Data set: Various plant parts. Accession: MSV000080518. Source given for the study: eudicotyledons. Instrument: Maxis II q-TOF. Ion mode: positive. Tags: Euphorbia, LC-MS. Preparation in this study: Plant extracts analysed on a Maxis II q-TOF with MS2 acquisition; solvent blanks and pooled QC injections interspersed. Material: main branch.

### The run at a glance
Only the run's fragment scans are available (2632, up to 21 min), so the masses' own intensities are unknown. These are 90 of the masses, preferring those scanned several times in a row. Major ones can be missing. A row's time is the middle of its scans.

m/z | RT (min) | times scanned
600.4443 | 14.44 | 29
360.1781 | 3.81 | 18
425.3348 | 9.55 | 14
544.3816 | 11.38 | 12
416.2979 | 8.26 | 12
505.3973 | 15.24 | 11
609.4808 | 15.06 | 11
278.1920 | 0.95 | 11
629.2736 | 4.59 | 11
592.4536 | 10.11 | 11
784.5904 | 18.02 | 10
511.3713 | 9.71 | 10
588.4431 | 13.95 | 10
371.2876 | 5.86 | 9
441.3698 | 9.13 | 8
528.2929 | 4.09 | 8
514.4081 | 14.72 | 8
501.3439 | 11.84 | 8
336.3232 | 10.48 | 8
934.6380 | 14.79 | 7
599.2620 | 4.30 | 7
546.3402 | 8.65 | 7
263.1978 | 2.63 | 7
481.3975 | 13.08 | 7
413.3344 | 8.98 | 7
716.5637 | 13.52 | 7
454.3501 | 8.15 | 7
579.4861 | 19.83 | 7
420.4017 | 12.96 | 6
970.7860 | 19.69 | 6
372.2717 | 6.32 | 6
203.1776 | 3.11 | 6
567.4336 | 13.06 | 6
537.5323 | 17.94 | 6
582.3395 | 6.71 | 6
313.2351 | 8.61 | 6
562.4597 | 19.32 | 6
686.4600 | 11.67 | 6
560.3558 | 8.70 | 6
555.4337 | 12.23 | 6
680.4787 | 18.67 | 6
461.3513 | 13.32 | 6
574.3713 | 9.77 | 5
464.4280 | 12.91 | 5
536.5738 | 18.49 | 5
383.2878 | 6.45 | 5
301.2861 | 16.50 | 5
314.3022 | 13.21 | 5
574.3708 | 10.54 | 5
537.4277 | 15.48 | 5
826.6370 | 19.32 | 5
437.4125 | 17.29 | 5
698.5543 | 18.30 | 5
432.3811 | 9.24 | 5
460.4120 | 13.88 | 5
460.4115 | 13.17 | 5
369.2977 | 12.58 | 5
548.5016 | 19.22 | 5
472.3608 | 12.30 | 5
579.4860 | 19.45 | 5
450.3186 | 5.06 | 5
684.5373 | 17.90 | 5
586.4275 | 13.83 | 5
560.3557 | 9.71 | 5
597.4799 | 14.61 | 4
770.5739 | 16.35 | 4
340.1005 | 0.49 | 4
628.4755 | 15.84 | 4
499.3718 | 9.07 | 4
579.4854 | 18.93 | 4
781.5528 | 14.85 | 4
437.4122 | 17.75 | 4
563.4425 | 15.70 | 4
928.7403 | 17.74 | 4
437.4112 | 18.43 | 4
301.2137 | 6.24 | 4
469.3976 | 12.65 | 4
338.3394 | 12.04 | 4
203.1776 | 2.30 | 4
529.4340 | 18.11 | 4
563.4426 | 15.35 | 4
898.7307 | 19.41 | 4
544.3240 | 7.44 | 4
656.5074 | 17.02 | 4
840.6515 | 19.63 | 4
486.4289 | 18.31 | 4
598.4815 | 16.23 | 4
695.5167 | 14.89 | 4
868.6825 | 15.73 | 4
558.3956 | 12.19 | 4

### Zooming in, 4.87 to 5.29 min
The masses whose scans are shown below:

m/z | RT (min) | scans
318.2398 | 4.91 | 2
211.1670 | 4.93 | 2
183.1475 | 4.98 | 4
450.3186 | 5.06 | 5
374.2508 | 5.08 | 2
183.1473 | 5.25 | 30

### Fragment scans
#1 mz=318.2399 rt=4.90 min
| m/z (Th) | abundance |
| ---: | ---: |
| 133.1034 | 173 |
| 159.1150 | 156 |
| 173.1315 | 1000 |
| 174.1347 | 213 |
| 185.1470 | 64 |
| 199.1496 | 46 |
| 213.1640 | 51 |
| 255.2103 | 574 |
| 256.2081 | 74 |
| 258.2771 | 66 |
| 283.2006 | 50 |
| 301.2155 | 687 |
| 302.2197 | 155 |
Precursor loses NH3 to 301.2155. Ranked ion formulas (unconfirmed): C20H32NO2+ 0.52. If C20H32NO2+: assigned product ions: 301.2155 C20H29O2+, 256.2081 C18H26N+, 255.2103 C19H27+, 213.1640 C16H21+, 199.1496 C15H19+, 173.1315 C13H17+, 159.1150 C12H15+.

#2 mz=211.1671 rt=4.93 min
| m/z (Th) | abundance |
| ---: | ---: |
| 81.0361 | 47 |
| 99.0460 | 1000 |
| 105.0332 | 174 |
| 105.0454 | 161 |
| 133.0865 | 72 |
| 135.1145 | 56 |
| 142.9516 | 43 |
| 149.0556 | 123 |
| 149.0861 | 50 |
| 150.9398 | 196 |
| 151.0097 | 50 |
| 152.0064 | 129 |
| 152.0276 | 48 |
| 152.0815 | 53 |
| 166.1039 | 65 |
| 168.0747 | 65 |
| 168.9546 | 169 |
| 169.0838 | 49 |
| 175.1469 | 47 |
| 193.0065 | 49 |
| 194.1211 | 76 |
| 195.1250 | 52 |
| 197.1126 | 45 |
Best ion formula, uncertain: C13H23O2+. Possibly formed in the source. Much of the strong signal is not assigned to this ion.

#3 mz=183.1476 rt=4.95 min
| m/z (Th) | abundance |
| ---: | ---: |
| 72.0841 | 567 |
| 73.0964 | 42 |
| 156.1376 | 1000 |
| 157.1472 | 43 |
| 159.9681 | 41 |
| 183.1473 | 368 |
C10H19N2O+; most likely C10H18N2O as [M+H]+. No structure assigned. A better scan would help confirm this. (p = 0.92).
Ranked candidates: N-(1-cyano-2-methylpropyl)-3-methylbutanamide, CC(C)CC(=O)NC(C#N)C(C)C as [M+H]+ (7%) | Valrocemide, CCCC(CCC)C(=O)NCC(N)=O as [M+H-H2O]+ (4%) | N-(1-cyano-2-methylpropyl)-2,2-dimethylpropanamide, CC(C)C(C#N)NC(=O)C(C)(C)C as [M+H]+ (3%) | not listed (86%)
Peak assignments: m/z 183.1473 precursor | m/z 156.1376 C9H18NO+ (loss of HCN)

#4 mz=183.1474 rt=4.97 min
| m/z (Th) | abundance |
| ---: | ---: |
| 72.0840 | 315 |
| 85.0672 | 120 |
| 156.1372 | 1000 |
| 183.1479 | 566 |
C10H19N2O+; most likely C10H18N2O as [M+H]+. No structure assigned. (p = 0.96).
Ranked candidates: N-(1-cyano-2-methylpropyl)-3-methylbutanamide, CC(C)CC(=O)NC(C#N)C(C)C as [M+H]+ (8%) | Valrocemide, CCCC(CCC)C(=O)NCC(N)=O as [M+H-H2O]+ (4%) | N-(1-cyano-2-methylpropyl)-2,2-dimethylpropanamide, CC(C)C(C#N)NC(=O)C(C)(C)C as [M+H]+ (4%) | not listed (84%)
Peak assignments: m/z 183.1479 precursor | m/z 156.1372 C9H18NO+ (loss of HCN)

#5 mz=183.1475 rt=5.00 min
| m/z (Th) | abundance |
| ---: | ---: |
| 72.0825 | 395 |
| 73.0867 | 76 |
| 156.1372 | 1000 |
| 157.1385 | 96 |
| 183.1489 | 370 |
C10H19N2O+; most likely C10H18N2O as [M+H]+. No structure assigned. (p = 0.97).
Ranked candidates: N-(1-cyano-2-methylpropyl)-3-methylbutanamide, CC(C)CC(=O)NC(C#N)C(C)C as [M+H]+ (8%) | Valrocemide, CCCC(CCC)C(=O)NCC(N)=O as [M+H-H2O]+ (4%) | N-(1-cyano-2-methylpropyl)-2,2-dimethylpropanamide, CC(C)C(C#N)NC(=O)C(C)(C)C as [M+H]+ (4%) | not listed (84%)
Peak assignments: m/z 183.1489 precursor | m/z 156.1372 C9H18NO+ (loss of HCN) | m/z 72.0825 C4H10N+ (loss of C6H9NO)

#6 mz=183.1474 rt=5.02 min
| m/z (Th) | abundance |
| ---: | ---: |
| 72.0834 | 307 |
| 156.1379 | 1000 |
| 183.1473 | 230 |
C10H19N2O+; most likely C10H18N2O as [M+H]+. No structure assigned. (p = 0.98).
Ranked candidates: N-(1-cyano-2-methylpropyl)-3-methylbutanamide, CC(C)CC(=O)NC(C#N)C(C)C as [M+H]+ (8%) | Valrocemide, CCCC(CCC)C(=O)NCC(N)=O as [M+H-H2O]+ (4%) | N-(1-cyano-2-methylpropyl)-2,2-dimethylpropanamide, CC(C)C(C#N)NC(=O)C(C)(C)C as [M+H]+ (4%) | not listed (84%)
Peak assignments: m/z 183.1473 precursor | m/z 156.1379 C9H18NO+ (loss of HCN)

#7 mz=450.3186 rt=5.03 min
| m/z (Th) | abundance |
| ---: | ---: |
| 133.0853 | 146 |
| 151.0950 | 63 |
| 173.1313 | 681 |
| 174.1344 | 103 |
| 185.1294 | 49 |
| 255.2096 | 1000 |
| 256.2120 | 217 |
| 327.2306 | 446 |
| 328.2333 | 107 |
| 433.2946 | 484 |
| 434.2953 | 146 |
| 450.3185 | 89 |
Likely CC(C)c1ccc2c(c1)CCC1C(C)(C(=O)OCCOCCOCCO)CCCC21C (C26H40O5, [M+NH4]+). (p = 0.71).
Ranked candidates for C26H40O5 [M+NH4]+: CC(C)c1ccc2c(c1)CCC1C(C)(C(=O)OCCOCCOCCO)CCCC21C (71%) | not listed (29%)
Peak assignments: m/z 450.3185 precursor | m/z 433.2946 C26H41O5+ (loss of NH3) | m/z 255.2096 C19H27+ (loss of C7H17NO5) | m/z 173.1313 C13H17+ | m/z 151.0950 C6H15O4+

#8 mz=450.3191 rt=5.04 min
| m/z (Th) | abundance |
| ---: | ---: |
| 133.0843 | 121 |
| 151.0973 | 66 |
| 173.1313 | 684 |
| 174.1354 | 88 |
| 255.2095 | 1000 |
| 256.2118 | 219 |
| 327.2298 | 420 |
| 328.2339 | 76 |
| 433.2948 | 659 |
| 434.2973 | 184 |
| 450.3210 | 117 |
[M+NH4]+ of C26H40O5; best candidate, uncertain: CC(C)c1ccc2c(c1)CCC1C(C)(C(=O)OCCOCCOCCO)CCCC21C. (p = 0.64).
Ranked candidates for C26H40O5 [M+NH4]+: CC(C)c1ccc2c(c1)CCC1C(C)(C(=O)OCCOCCOCCO)CCCC21C (64%) | not listed (36%)
Peak assignments: m/z 450.3210 precursor | m/z 433.2948 C26H41O5+ (loss of NH3) | m/z 255.2095 C19H27+ (loss of C7H17NO5) | m/z 173.1313 C13H17+ | m/z 151.0973 C6H15O4+

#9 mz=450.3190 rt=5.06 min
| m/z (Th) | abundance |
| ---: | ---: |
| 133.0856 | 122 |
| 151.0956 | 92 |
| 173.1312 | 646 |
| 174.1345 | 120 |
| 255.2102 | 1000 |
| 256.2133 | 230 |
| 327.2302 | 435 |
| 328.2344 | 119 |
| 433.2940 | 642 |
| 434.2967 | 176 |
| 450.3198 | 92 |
[M+NH4]+ of C26H40O5; best candidate, uncertain: CC(C)c1ccc2c(c1)CCC1C(C)(C(=O)OCCOCCOCCO)CCCC21C. (p = 0.64).
Ranked candidates for C26H40O5 [M+NH4]+: CC(C)c1ccc2c(c1)CCC1C(C)(C(=O)OCCOCCOCCO)CCCC21C (64%) | not listed (36%)
Peak assignments: m/z 450.3198 precursor | m/z 433.2940 C26H41O5+ (loss of NH3) | m/z 255.2102 C19H27+ (loss of C7H17NO5) | m/z 173.1312 C13H17+ | m/z 151.0956 C6H15O4+

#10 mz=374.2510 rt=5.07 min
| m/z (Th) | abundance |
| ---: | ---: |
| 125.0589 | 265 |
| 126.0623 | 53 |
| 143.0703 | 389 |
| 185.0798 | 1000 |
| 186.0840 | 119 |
C19H36NO6+; most likely C19H32O6 as [M+NH4]+. No structure assigned. (p = 0.84).
Peak assignments: m/z 185.0798 C9H13O4+ (loss of C10H23NO2) | m/z 143.0703 C7H11O3+ | m/z 125.0589 C7H9O2+

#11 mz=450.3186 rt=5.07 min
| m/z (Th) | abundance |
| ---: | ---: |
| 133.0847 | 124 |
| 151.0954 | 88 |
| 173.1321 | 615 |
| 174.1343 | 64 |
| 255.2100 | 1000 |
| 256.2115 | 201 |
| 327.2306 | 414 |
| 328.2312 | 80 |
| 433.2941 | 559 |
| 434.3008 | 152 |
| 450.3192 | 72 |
[M+NH4]+ of C26H40O5; best candidate, uncertain: CC(C)c1ccc2c(c1)CCC1C(C)(C(=O)OCCOCCOCCO)CCCC21C. (p = 0.64).
Ranked candidates for C26H40O5 [M+NH4]+: CC(C)c1ccc2c(c1)CCC1C(C)(C(=O)OCCOCCOCCO)CCCC21C (64%) | not listed (36%)
Peak assignments: m/z 450.3192 precursor | m/z 433.2941 C26H41O5+ (loss of NH3) | m/z 255.2100 C19H27+ (loss of C7H17NO5) | m/z 173.1321 C13H17+ | m/z 151.0954 C6H15O4+

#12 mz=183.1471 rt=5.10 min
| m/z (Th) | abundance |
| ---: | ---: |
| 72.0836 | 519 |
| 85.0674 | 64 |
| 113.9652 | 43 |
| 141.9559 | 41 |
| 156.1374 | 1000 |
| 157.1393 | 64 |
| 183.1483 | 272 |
C10H19N2O+; most likely C10H18N2O as [M+H]+. No structure assigned. A better scan would help confirm this. (p = 0.87).
Peak assignments: m/z 183.1483 precursor | m/z 156.1374 C9H18NO+ (loss of HCN)

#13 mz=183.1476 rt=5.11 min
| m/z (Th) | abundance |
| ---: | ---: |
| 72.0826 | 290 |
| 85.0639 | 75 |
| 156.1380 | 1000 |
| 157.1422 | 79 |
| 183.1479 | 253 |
C10H19N2O+; most likely C10H18N2O as [M+H]+. No structure assigned. (p = 0.97).
Ranked candidates: N-(1-cyano-2-methylpropyl)-3-methylbutanamide, CC(C)CC(=O)NC(C#N)C(C)C as [M+H]+ (8%) | Valrocemide, CCCC(CCC)C(=O)NCC(N)=O as [M+H-H2O]+ (4%) | N-(1-cyano-2-methylpropyl)-2,2-dimethylpropanamide, CC(C)C(C#N)NC(=O)C(C)(C)C as [M+H]+ (4%) | not listed (84%)
Peak assignments: m/z 183.1479 precursor | m/z 156.1380 C9H18NO+ (loss of HCN) | m/z 85.0639 C5H9O+ (loss of C5H10N2)

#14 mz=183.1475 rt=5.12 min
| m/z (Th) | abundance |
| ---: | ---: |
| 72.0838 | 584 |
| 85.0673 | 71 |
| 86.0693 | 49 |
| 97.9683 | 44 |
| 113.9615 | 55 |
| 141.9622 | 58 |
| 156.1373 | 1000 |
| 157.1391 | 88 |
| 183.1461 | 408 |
C10H19N2O+; most likely C10H18N2O as [M+H]+. No structure assigned. (p = 0.95).
Ranked candidates: N-(1-cyano-2-methylpropyl)-3-methylbutanamide, CC(C)CC(=O)NC(C#N)C(C)C as [M+H]+ (8%) | Valrocemide, CCCC(CCC)C(=O)NCC(N)=O as [M+H-H2O]+ (4%) | N-(1-cyano-2-methylpropyl)-2,2-dimethylpropanamide, CC(C)C(C#N)NC(=O)C(C)(C)C as [M+H]+ (4%) | not listed (84%)
Peak assignments: m/z 156.1373 C9H18NO+ (loss of HCN)

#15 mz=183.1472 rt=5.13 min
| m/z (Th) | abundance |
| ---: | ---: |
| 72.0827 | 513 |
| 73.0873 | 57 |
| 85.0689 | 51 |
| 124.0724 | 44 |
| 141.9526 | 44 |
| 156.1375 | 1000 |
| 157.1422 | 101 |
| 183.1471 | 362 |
C10H19N2O+; most likely C10H18N2O as [M+H]+. No structure assigned. (p = 0.97).
Ranked candidates: N-(1-cyano-2-methylpropyl)-3-methylbutanamide, CC(C)CC(=O)NC(C#N)C(C)C as [M+H]+ (8%) | Valrocemide, CCCC(CCC)C(=O)NCC(N)=O as [M+H-H2O]+ (4%) | N-(1-cyano-2-methylpropyl)-2,2-dimethylpropanamide, CC(C)C(C#N)NC(=O)C(C)(C)C as [M+H]+ (4%) | not listed (84%)
Peak assignments: m/z 183.1471 precursor | m/z 156.1375 C9H18NO+ (loss of HCN)

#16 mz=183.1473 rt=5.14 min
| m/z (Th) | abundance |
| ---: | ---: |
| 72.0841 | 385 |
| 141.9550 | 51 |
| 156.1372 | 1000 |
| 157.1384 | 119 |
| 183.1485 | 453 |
C10H19N2O+; most likely C10H18N2O as [M+H]+. No structure assigned. (p = 0.98).
Ranked candidates: N-(1-cyano-2-methylpropyl)-3-methylbutanamide, CC(C)CC(=O)NC(C#N)C(C)C as [M+H]+ (8%) | Valrocemide, CCCC(CCC)C(=O)NCC(N)=O as [M+H-H2O]+ (4%) | N-(1-cyano-2-methylpropyl)-2,2-dimethylpropanamide, CC(C)C(C#N)NC(=O)C(C)(C)C as [M+H]+ (4%) | not listed (84%)
Peak assignments: m/z 183.1485 precursor | m/z 156.1372 C9H18NO+ (loss of HCN)

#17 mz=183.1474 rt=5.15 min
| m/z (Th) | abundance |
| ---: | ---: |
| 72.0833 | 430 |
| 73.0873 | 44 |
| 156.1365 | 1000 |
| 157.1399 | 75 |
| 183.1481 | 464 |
C10H19N2O+; most likely C10H18N2O as [M+H]+. No structure assigned. (p = 0.98).
Ranked candidates: N-(1-cyano-2-methylpropyl)-3-methylbutanamide, CC(C)CC(=O)NC(C#N)C(C)C as [M+H]+ (8%) | Valrocemide, CCCC(CCC)C(=O)NCC(N)=O as [M+H-H2O]+ (4%) | N-(1-cyano-2-methylpropyl)-2,2-dimethylpropanamide, CC(C)C(C#N)NC(=O)C(C)(C)C as [M+H]+ (4%) | not listed (84%)
Peak assignments: m/z 183.1481 precursor | m/z 156.1365 C9H18NO+ (loss of HCN)

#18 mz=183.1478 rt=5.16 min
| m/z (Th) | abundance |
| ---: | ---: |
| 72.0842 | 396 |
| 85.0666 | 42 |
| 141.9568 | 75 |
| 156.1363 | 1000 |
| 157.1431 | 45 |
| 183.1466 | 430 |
C10H19N2O+; most likely C10H18N2O as [M+H]+. No structure assigned. A better scan would help confirm this. (p = 0.92).
Ranked candidates: N-(1-cyano-2-methylpropyl)-3-methylbutanamide, CC(C)CC(=O)NC(C#N)C(C)C as [M+H]+ (7%) | Valrocemide, CCCC(CCC)C(=O)NCC(N)=O as [M+H-H2O]+ (4%) | N-(1-cyano-2-methylpropyl)-2,2-dimethylpropanamide, CC(C)C(C#N)NC(=O)C(C)(C)C as [M+H]+ (3%) | not listed (86%)
Peak assignments: m/z 156.1363 C9H18NO+ (loss of HCN)

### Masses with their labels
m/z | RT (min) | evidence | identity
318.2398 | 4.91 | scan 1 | unassigned
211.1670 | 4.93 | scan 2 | tentatively C13H23O2+ (the spectrum may be mixed)
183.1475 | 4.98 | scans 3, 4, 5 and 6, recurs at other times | probably C10H18N2O [M+H]+ (perhaps background, or a peak's tail)
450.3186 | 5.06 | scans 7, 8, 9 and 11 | likely CC(C)c1ccc2c(c1)CCC1C(C)(C(=O)OCCOCCOCCO)CCCC21C, C26H40O5 [M+NH4]+, usually a lab contaminant
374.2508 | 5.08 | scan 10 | probably C19H32O6 [M+NH4]+
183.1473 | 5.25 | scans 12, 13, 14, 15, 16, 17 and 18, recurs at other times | probably C10H18N2O [M+H]+ (perhaps background, or a peak's tail)